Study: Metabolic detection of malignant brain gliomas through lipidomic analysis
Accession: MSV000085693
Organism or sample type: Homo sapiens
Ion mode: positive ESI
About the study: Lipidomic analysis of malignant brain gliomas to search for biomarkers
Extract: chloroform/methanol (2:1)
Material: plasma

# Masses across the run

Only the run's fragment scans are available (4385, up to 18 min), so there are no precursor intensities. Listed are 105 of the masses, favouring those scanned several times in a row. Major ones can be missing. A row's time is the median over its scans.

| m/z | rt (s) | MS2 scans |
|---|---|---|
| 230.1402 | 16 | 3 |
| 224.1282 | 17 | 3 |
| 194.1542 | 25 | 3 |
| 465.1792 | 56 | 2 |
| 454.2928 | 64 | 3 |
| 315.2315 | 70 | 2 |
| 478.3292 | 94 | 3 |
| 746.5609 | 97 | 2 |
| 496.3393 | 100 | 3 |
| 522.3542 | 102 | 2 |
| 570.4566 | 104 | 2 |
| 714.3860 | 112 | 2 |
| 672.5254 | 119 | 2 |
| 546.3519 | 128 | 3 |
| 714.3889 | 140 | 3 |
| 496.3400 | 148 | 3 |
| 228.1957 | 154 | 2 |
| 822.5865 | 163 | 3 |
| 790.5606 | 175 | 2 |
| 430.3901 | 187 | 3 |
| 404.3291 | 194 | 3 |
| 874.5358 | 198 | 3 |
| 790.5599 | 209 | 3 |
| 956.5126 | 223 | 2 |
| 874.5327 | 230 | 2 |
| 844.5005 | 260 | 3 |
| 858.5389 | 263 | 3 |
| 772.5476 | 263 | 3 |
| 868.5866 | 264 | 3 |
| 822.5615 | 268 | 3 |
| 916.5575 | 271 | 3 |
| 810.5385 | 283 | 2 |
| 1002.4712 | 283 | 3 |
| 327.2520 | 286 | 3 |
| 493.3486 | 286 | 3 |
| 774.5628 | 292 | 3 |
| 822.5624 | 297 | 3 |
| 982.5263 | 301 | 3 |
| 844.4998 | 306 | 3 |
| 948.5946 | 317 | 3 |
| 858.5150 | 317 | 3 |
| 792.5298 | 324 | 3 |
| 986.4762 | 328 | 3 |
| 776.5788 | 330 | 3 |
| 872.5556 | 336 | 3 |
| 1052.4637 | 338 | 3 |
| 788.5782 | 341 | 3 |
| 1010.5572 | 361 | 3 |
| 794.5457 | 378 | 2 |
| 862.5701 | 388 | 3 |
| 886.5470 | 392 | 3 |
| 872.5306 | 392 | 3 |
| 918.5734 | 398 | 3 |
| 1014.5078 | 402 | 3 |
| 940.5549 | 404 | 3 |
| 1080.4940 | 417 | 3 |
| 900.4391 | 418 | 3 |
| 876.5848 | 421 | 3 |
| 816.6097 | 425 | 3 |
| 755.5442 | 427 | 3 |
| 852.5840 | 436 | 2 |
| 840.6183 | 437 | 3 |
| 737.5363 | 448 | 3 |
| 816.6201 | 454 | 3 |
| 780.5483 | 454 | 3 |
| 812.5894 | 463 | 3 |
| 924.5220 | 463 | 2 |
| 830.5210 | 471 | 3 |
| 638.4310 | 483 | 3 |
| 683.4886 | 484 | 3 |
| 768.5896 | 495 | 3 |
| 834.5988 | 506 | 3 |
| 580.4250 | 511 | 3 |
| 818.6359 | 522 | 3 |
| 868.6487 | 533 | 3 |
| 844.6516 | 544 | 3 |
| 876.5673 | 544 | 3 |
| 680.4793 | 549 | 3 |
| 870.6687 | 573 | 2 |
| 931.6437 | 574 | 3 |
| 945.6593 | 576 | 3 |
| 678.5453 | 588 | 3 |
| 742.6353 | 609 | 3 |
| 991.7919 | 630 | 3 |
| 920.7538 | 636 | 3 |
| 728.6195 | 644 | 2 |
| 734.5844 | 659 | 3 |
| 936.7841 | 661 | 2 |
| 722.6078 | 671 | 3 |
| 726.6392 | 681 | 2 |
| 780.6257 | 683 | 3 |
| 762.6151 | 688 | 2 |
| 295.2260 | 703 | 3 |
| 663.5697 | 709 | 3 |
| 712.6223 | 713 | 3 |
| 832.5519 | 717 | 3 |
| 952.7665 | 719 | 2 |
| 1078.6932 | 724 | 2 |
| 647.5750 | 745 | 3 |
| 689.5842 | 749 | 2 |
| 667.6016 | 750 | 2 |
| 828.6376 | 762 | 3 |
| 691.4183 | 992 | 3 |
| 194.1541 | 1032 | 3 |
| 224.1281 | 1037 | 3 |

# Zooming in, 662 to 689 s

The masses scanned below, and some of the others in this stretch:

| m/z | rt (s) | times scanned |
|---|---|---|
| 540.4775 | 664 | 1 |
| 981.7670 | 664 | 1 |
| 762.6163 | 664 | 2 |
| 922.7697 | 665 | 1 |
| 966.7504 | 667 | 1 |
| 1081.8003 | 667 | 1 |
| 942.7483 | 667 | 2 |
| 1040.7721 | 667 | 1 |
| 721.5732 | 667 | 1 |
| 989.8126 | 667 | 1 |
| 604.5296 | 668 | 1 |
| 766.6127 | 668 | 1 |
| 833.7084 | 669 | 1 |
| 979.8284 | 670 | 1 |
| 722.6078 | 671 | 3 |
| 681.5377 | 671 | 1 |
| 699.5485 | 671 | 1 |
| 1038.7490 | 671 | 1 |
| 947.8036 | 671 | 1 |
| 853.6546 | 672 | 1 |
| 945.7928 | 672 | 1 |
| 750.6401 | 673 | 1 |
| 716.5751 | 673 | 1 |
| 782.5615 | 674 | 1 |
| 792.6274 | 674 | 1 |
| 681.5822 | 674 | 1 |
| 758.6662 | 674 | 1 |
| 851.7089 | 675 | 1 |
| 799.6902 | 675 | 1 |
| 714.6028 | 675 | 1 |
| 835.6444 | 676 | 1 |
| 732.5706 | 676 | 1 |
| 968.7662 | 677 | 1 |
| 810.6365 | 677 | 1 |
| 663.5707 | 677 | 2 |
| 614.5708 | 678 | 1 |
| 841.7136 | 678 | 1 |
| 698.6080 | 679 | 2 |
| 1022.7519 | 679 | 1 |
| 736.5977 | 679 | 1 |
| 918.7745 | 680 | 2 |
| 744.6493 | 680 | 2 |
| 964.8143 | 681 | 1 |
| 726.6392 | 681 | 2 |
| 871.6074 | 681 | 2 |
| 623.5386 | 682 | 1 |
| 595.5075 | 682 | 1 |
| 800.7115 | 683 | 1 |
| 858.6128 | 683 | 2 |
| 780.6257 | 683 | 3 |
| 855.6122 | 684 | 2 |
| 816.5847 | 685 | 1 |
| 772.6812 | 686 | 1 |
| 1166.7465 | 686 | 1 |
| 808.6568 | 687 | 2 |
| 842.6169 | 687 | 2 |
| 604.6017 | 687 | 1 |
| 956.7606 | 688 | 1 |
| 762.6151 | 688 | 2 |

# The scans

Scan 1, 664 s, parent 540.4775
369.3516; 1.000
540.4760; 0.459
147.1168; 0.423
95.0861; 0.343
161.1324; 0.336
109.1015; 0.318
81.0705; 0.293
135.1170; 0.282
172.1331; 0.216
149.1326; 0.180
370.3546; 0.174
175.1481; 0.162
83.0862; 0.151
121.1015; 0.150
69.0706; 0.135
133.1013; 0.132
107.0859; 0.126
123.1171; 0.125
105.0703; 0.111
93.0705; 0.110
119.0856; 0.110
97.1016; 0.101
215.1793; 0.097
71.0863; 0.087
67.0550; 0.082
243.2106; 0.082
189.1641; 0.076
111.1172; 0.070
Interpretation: Likely formula C36H61NO2 ([M+H]+, ion C36H62NO2+).
Chance of each structure for C36H61NO2 [M+H]+:
- CC(C)CCCC(C)C1CCC2C3CC=C4CC(NCC5(CC(=O)O)CCCCC5)CCC4(C)C3CCC12C (in silico): 0.09
- CC(C)CCCC(C)C1CCC2C3CC=C4CC(OC(=O)CC5(CN)CCCCC5)CCC4(C)C3CCC12C (in silico): 0.06
- none of these: 0.85
Fragment ions:
- 67.0550 C5H7+
- 69.0706 C5H9+
- 71.0863 C5H11+
- 81.0705 C6H9+
- 83.0862 C6H11+
- 93.0705 C7H9+
- 95.0861 C7H11+
- 97.1016 C7H13+
- 105.0703 C8H9+
- 107.0859 C8H11+
- 109.1015 C8H13+
- 111.1172 C8H15+
- 119.0856 C9H11+
- 121.1015 C9H13+
- 123.1171 C9H15+
- 133.1013 C10H13+
- 135.1170 C10H15+
- 147.1168 C11H15+
- 149.1326 C11H17+
- 161.1324 C12H17+
- 172.1331 C9H18NO2+
- 175.1481 C13H19+
- 189.1641 C14H21+
- 215.1793 C16H23+
- 243.2106 C18H27+
- 369.3516 C27H45+
- 540.4760 C36H62NO2+ (precursor)

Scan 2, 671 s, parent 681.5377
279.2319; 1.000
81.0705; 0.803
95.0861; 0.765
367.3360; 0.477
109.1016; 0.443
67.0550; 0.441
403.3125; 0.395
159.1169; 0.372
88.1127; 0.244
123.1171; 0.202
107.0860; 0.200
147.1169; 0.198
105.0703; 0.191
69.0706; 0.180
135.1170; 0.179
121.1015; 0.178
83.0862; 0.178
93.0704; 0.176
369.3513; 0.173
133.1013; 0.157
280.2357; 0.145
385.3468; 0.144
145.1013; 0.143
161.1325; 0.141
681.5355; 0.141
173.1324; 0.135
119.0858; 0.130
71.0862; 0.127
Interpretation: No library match. Formula candidates: C39H73N2O7+, score 0.12. By mass alone: 145.1013 C11H13+, 135.1170 C10H15+, 133.1013 C10H13+, 123.1171 C9H15+, 121.1015 C9H13+, 119.0858 C9H11+, 109.1016 C8H13+, 107.0860 C8H11+, 105.0703 C8H9+, 95.0861 C7H11+, 93.0704 C7H9+, 88.1127 C5H14N+, 83.0862 C6H11+, 81.0705 C6H9+, 71.0862 C5H11+, 69.0706 C5H9+, 67.0550 C5H7+.

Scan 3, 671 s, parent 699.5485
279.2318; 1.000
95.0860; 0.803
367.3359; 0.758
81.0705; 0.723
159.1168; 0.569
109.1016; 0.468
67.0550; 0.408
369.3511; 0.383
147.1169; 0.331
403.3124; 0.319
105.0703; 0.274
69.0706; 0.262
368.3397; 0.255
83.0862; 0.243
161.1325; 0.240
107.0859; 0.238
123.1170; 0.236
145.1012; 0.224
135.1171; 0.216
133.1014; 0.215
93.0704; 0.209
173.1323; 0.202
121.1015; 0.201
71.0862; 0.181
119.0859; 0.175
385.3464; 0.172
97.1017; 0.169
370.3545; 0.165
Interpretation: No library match. Formula candidates: C39H75N2O8+, score 0.11. By mass alone: 135.1171 C10H15+, 133.1014 C10H13+, 123.1170 C9H15+, 121.1015 C9H13+, 119.0859 C9H11+, 109.1016 C8H13+, 107.0859 C8H11+, 105.0703 C8H9+, 97.1017 C7H13+, 95.0860 C7H11+, 93.0704 C7H9+, 83.0862 C6H11+, 81.0705 C6H9+, 71.0862 C5H11+, 69.0706 C5H9+, 67.0550 C5H7+.

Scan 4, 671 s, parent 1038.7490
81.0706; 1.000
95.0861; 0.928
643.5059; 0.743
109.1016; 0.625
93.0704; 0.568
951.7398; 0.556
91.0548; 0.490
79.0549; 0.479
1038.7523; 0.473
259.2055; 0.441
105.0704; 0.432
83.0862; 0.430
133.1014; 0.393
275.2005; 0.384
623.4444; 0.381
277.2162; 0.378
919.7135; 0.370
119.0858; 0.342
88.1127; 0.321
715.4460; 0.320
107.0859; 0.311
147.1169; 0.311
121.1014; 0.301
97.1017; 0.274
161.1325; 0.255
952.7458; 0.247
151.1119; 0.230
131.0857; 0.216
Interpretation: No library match. No confident formula. By mass alone: 133.1014 C10H13+, 131.0857 C10H11+, 121.1014 C9H13+, 119.0858 C9H11+, 109.1016 C8H13+, 107.0859 C8H11+, 105.0704 C8H9+, 97.1017 C7H13+, 95.0861 C7H11+, 93.0704 C7H9+, 91.0548 C7H7+, 88.1127 C5H14N+, 83.0862 C6H11+, 81.0706 C6H9+, 79.0549 C6H7+.

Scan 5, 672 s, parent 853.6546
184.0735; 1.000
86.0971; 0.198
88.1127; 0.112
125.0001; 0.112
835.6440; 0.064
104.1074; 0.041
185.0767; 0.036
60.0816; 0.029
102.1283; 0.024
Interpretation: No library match. No confident formula. By mass alone: 88.1127 C5H14N+, 86.0971 C5H12N+.

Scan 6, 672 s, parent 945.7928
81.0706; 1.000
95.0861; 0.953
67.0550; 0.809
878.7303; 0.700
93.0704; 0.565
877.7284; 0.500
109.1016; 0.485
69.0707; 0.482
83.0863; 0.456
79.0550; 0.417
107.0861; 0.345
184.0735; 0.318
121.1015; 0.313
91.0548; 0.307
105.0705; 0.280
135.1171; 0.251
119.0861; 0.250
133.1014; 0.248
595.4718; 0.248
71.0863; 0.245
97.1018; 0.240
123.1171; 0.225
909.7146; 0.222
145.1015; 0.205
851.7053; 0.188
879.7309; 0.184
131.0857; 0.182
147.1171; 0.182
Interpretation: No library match. No confident formula. By mass alone: 147.1171 C11H15+, 145.1015 C11H13+, 135.1171 C10H15+, 133.1014 C10H13+, 131.0857 C10H11+, 123.1171 C9H15+, 121.1015 C9H13+, 119.0861 C9H11+, 109.1016 C8H13+, 107.0861 C8H11+, 105.0705 C8H9+, 97.1018 C7H13+, 95.0861 C7H11+, 93.0704 C7H9+, 91.0548 C7H7+, 83.0863 C6H11+, 81.0706 C6H9+, 79.0550 C6H7+, 71.0863 C5H11+, 69.0707 C5H9+, 67.0550 C5H7+.

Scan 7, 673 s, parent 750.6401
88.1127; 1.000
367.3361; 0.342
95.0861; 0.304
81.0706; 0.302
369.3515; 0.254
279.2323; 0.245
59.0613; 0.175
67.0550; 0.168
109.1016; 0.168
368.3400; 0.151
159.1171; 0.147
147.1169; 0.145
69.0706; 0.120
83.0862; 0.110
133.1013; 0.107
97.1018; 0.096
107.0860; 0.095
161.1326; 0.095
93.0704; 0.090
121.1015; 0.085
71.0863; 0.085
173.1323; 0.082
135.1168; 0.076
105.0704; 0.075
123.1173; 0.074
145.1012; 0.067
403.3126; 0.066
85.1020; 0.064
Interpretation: Ion formula probably C49H84NO4+.
Fragment ions:
- 67.0550 C5H7+
- 69.0706 C5H9+
- 71.0863 C5H11+
- 81.0706 C6H9+
- 83.0862 C6H11+
- 85.1020 C6H13+
- 93.0704 C7H9+
- 95.0861 C7H11+
- 97.1018 C7H13+
- 105.0704 C8H9+
- 107.0860 C8H11+
- 109.1016 C8H13+
- 121.1015 C9H13+
- 123.1173 C9H15+
- 133.1013 C10H13+
- 135.1168 C10H15+
- 145.1012 C11H13+
- 147.1169 C11H15+
- 159.1171 C12H15+
- 161.1326 C12H17+
- 173.1323 C13H17+
- 279.2323 C18H31O2+
- 367.3361 C27H43+
- 369.3515 C27H45+

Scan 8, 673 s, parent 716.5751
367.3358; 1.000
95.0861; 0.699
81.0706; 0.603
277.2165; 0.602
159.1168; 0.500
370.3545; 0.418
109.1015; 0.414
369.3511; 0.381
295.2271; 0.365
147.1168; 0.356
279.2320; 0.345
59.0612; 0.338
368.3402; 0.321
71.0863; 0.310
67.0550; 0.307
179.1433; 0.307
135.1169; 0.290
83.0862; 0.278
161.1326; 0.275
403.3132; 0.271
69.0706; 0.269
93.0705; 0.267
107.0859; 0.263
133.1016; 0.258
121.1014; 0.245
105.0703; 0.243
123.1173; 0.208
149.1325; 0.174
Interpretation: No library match. No confident formula. By mass alone: 161.1326 C12H17+, 135.1169 C10H15+, 133.1016 C10H13+, 123.1173 C9H15+, 121.1014 C9H13+, 109.1015 C8H13+, 107.0859 C8H11+, 105.0703 C8H9+, 95.0861 C7H11+, 93.0705 C7H9+, 83.0862 C6H11+, 81.0706 C6H9+, 71.0863 C5H11+, 69.0706 C5H9+, 67.0550 C5H7+, 59.0612 C2H7N2+.

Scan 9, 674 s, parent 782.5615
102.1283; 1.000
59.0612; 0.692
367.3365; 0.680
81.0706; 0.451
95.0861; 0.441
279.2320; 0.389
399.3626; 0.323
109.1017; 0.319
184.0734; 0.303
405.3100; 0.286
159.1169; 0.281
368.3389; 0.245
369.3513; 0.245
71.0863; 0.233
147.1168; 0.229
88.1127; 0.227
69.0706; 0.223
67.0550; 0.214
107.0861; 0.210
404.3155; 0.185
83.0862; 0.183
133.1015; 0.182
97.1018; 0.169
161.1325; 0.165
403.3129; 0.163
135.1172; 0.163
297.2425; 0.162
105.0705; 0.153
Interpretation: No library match. No confident formula. By mass alone: 159.1169 C12H15+, 135.1172 C10H15+, 133.1015 C10H13+, 109.1017 C8H13+, 107.0861 C8H11+, 105.0705 C8H9+, 102.1283 C6H16N+, 97.1018 C7H13+, 95.0861 C7H11+, 88.1127 C5H14N+, 83.0862 C6H11+, 81.0706 C6H9+, 71.0863 C5H11+, 69.0706 C5H9+, 67.0550 C5H7+, 59.0612 C2H7N2+.

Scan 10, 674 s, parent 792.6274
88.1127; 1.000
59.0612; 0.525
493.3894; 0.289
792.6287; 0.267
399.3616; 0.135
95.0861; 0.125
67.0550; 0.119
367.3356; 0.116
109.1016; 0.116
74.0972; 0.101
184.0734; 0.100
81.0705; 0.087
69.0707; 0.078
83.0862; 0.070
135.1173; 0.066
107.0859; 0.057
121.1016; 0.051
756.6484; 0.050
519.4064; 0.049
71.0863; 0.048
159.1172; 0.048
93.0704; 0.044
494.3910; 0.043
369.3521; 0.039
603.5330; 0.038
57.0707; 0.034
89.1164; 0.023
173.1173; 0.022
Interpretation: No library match. No confident formula. By mass alone: 135.1173 C10H15+, 121.1016 C9H13+, 109.1016 C8H13+, 107.0859 C8H11+, 95.0861 C7H11+, 88.1127 C5H14N+, 83.0862 C6H11+, 81.0705 C6H9+, 74.0972 C4H12N+, 69.0707 C5H9+, 67.0550 C5H7+, 59.0612 C2H7N2+.

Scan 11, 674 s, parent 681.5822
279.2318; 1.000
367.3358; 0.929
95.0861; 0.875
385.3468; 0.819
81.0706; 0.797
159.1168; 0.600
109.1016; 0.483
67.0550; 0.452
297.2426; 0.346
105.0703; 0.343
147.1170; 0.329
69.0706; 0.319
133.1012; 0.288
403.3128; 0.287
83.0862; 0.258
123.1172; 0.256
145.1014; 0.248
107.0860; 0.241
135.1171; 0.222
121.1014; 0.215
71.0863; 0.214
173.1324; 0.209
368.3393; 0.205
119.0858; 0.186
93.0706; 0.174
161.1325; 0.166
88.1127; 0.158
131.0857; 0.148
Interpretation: Ion formula probably C41H78NO6+.

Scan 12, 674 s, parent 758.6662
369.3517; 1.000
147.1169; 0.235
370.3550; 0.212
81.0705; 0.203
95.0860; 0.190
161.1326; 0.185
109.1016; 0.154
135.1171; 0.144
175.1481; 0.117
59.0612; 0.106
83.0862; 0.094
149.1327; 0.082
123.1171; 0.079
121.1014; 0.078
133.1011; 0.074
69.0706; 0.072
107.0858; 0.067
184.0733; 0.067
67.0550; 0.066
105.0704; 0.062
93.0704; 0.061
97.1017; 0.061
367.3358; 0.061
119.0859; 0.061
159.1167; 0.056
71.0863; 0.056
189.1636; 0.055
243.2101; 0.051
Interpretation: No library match. No confident formula. By mass alone: 149.1327 C11H17+, 147.1169 C11H15+, 135.1171 C10H15+, 123.1171 C9H15+, 121.1014 C9H13+, 119.0859 C9H11+, 109.1016 C8H13+, 107.0858 C8H11+, 105.0704 C8H9+, 97.1017 C7H13+, 95.0860 C7H11+, 93.0704 C7H9+, 83.0862 C6H11+, 81.0705 C6H9+, 71.0863 C5H11+, 69.0706 C5H9+, 67.0550 C5H7+, 59.0612 C2H7N2+.

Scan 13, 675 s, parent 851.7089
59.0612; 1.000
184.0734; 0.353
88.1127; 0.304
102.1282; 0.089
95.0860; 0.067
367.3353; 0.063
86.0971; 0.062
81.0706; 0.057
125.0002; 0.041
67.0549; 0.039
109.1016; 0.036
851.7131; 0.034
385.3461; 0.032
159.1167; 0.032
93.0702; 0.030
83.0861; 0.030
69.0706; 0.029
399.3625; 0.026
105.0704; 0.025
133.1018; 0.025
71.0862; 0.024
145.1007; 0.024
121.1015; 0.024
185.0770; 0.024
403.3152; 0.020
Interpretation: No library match. No confident formula. By mass alone: 102.1282 C6H16N+, 95.0860 C7H11+, 88.1127 C5H14N+, 86.0971 C5H12N+, 81.0706 C6H9+, 59.0612 C2H7N2+.

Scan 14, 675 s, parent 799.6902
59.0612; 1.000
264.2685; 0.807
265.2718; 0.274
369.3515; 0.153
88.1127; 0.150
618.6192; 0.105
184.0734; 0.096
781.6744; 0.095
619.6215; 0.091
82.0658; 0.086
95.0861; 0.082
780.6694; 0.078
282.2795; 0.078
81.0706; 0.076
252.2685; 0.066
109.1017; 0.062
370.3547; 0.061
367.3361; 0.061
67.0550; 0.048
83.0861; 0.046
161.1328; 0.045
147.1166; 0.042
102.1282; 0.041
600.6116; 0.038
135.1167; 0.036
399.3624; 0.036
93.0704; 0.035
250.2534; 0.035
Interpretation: Ion formula probably C47H92NO8+. What was isolated is the M+1 isotope of that ion.

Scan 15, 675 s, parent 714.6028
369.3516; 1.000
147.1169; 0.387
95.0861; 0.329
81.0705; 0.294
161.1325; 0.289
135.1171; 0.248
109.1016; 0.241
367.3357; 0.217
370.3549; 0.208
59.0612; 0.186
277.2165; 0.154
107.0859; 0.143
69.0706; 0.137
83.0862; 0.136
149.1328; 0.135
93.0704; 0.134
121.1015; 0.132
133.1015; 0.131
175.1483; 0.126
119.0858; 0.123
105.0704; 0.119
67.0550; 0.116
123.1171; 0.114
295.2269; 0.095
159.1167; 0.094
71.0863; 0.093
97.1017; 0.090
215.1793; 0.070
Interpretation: Ion formula probably C45H80NO5+. This scan alone may not settle the call.
Fragment ions:
- 67.0550 C5H7+
- 69.0706 C5H9+
- 71.0863 C5H11+
- 81.0705 C6H9+
- 83.0862 C6H11+
- 93.0704 C7H9+
- 95.0861 C7H11+
- 97.1017 C7H13+
- 105.0704 C8H9+
- 107.0859 C8H11+
- 109.1016 C8H13+
- 119.0858 C9H11+
- 121.1015 C9H13+
- 123.1171 C9H15+
- 133.1015 C10H13+
- 135.1171 C10H15+
- 147.1169 C11H15+
- 149.1328 C11H17+
- 159.1167 C12H15+
- 161.1325 C12H17+
- 175.1483 C13H19+
- 215.1793 C16H23+
- 277.2165 C18H29O2+
- 295.2269 C18H31O3+
- 367.3357 C27H43+
- 369.3516 C27H45+

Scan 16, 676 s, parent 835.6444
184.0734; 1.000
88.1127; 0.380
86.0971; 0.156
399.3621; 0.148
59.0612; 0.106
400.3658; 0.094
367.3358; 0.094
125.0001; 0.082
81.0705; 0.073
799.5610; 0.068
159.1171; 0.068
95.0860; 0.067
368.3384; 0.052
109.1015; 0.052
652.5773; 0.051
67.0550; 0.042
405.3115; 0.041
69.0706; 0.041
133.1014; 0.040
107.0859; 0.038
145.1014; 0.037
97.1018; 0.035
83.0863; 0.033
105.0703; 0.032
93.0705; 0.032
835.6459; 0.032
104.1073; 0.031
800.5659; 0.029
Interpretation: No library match. No confident formula. By mass alone: 159.1171 C12H15+, 109.1015 C8H13+, 95.0860 C7H11+, 88.1127 C5H14N+, 86.0971 C5H12N+, 81.0705 C6H9+, 59.0612 C2H7N2+.

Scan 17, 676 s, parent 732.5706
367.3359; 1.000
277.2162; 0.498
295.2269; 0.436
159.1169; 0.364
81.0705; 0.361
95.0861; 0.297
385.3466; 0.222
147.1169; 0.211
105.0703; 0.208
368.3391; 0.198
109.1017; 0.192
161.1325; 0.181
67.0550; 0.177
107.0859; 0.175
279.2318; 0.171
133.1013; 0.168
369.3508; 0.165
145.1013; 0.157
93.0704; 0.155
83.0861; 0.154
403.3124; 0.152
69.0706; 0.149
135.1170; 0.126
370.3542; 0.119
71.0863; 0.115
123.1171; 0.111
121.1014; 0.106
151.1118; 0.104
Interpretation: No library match. No confident formula. By mass alone: 147.1169 C11H15+, 145.1013 C11H13+, 135.1170 C10H15+, 133.1013 C10H13+, 123.1171 C9H15+, 121.1014 C9H13+, 109.1017 C8H13+, 107.0859 C8H11+, 105.0703 C8H9+, 95.0861 C7H11+, 93.0704 C7H9+, 83.0861 C6H11+, 81.0705 C6H9+, 71.0863 C5H11+, 69.0706 C5H9+, 67.0550 C5H7+.

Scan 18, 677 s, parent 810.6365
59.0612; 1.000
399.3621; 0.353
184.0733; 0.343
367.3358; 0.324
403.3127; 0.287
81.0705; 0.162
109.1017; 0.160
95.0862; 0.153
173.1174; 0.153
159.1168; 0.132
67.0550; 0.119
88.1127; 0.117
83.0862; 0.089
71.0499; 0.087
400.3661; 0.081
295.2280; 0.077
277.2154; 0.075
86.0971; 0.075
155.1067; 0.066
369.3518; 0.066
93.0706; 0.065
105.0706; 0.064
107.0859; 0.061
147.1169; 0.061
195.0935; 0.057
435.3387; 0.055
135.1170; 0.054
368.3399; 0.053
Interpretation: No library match. No confident formula. By mass alone: 147.1169 C11H15+, 135.1170 C10H15+, 109.1017 C8H13+, 107.0859 C8H11+, 105.0706 C8H9+, 95.0862 C7H11+, 93.0706 C7H9+, 88.1127 C5H14N+, 86.0971 C5H12N+, 83.0862 C6H11+, 81.0705 C6H9+, 67.0550 C5H7+, 59.0612 C2H7N2+.

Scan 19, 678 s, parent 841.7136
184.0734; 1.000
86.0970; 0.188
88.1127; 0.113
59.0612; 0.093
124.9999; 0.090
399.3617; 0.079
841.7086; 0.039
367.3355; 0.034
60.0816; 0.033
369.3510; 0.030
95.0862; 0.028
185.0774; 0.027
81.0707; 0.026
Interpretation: Fragments are those of a sphingomyelin. Mass fits SM 44:2;O2, C49H97N2O6P, as [M+H]+.
Fragment ions:
- 59.0612 C2H7N2+
- 86.0970 C5H12N+
- 88.1127 C5H14N+
- 124.9999 C2H6O4P+

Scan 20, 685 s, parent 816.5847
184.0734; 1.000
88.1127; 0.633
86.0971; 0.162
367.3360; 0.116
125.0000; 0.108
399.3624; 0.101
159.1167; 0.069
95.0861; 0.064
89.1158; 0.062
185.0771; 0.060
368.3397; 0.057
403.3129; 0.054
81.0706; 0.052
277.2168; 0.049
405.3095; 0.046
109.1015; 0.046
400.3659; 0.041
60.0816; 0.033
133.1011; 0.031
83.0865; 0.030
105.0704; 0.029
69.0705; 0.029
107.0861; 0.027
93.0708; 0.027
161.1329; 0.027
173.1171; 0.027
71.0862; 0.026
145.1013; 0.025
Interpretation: [M+H]+ of PC O-40:8, C48H82NO7P (rule-based lipid annotation).
Fragment ions:
- 81.0706 C6H9+
- 86.0971 C5H12N+
- 88.1127 C5H14N+
- 95.0861 C7H11+
- 109.1015 C8H13+
- 125.0000 C2H6O4P+
- 159.1167 C12H15+
- 277.2168 C18H29O2+
- 367.3360 C27H43+
- 399.3624 C28H47O+

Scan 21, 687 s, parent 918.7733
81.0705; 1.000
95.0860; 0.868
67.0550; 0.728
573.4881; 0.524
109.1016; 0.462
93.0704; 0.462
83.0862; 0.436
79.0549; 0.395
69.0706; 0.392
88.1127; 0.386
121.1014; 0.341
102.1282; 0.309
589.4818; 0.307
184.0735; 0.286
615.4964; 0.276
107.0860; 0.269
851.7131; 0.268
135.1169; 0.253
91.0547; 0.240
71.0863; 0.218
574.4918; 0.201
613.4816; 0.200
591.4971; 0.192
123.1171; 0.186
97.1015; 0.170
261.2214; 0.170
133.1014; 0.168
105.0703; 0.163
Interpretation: Ion formula C56H104NO8+; adduct and structure open.
Fragment ions:
- 67.0550 C5H7+
- 69.0706 C5H9+
- 71.0863 C5H11+
- 79.0549 C6H7+
- 81.0705 C6H9+
- 83.0862 C6H11+
- 91.0547 C7H7+
- 93.0704 C7H9+
- 95.0860 C7H11+
- 97.1015 C7H13+
- 105.0703 C8H9+
- 107.0860 C8H11+
- 109.1016 C8H13+
- 121.1014 C9H13+
- 123.1171 C9H15+
- 133.1014 C10H13+
- 135.1169 C10H15+
- 261.2214 C18H29O+
- 573.4881 C37H65O4+
- 589.4818 C37H65O5+
- 591.4971 C37H67O5+
- 615.4964 C39H67O5+
- 851.7131 C55H95O6+

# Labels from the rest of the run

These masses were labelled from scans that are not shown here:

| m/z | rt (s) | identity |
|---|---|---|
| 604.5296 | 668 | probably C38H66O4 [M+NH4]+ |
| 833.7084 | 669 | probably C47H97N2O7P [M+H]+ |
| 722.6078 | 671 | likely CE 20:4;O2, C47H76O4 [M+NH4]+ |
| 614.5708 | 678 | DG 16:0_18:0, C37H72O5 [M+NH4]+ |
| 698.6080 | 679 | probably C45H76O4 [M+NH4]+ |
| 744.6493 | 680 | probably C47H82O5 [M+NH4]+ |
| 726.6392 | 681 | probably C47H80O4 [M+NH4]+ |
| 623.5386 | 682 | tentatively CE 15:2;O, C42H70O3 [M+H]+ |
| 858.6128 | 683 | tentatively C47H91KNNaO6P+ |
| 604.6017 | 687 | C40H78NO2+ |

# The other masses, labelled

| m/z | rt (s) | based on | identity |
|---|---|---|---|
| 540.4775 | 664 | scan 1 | probably C36H61NO2 [M+H]+ |
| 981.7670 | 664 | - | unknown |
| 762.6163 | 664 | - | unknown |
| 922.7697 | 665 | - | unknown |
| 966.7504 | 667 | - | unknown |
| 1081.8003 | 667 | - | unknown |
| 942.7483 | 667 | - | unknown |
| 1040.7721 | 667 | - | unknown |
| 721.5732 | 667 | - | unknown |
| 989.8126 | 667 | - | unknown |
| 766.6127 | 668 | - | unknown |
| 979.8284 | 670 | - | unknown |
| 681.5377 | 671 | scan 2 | unknown |
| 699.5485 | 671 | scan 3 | unknown |
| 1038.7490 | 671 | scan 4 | unknown |
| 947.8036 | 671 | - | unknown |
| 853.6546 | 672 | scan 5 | unknown |
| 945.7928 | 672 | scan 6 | unknown |
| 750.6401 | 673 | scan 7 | tentatively C49H84NO4+ |
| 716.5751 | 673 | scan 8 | unknown |
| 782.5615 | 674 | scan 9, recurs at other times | unknown (perhaps background, or a peak's tail) |
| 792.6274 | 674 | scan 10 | unknown |
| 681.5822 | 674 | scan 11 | perhaps an isotope peak of C41H78NO6+ |
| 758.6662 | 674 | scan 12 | unknown |
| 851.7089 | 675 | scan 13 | unknown |
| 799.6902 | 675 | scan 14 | perhaps an isotope peak of C47H92NO8+ |
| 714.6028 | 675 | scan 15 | tentatively C45H80NO5+ |
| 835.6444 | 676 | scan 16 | unknown |
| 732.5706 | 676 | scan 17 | unknown |
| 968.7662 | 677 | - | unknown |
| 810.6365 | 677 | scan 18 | unknown |
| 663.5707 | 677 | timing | probably [M+H-H2O]+ of the molecule that gives 698.6080 (C45H76O4) |
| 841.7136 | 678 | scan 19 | SM 44:2;O2, C49H97N2O6P [M+H]+ |
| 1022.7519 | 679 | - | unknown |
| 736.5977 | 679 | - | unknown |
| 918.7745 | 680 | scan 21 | C56H104NO8+ |
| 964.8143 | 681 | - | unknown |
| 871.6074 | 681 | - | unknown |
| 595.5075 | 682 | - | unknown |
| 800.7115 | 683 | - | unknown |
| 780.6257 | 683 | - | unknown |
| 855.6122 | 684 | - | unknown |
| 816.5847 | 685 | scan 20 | PC O-40:8, C48H82NO7P [M+H]+ |
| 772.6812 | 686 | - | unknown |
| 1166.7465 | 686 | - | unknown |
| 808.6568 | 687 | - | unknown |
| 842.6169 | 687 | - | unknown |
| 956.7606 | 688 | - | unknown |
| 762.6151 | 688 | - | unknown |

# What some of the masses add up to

- At 679 s, 2 masses probably come from one molecule, C45H76O4: 698.6080 [M+NH4]+ and 663.5707 [M+H-H2O]+.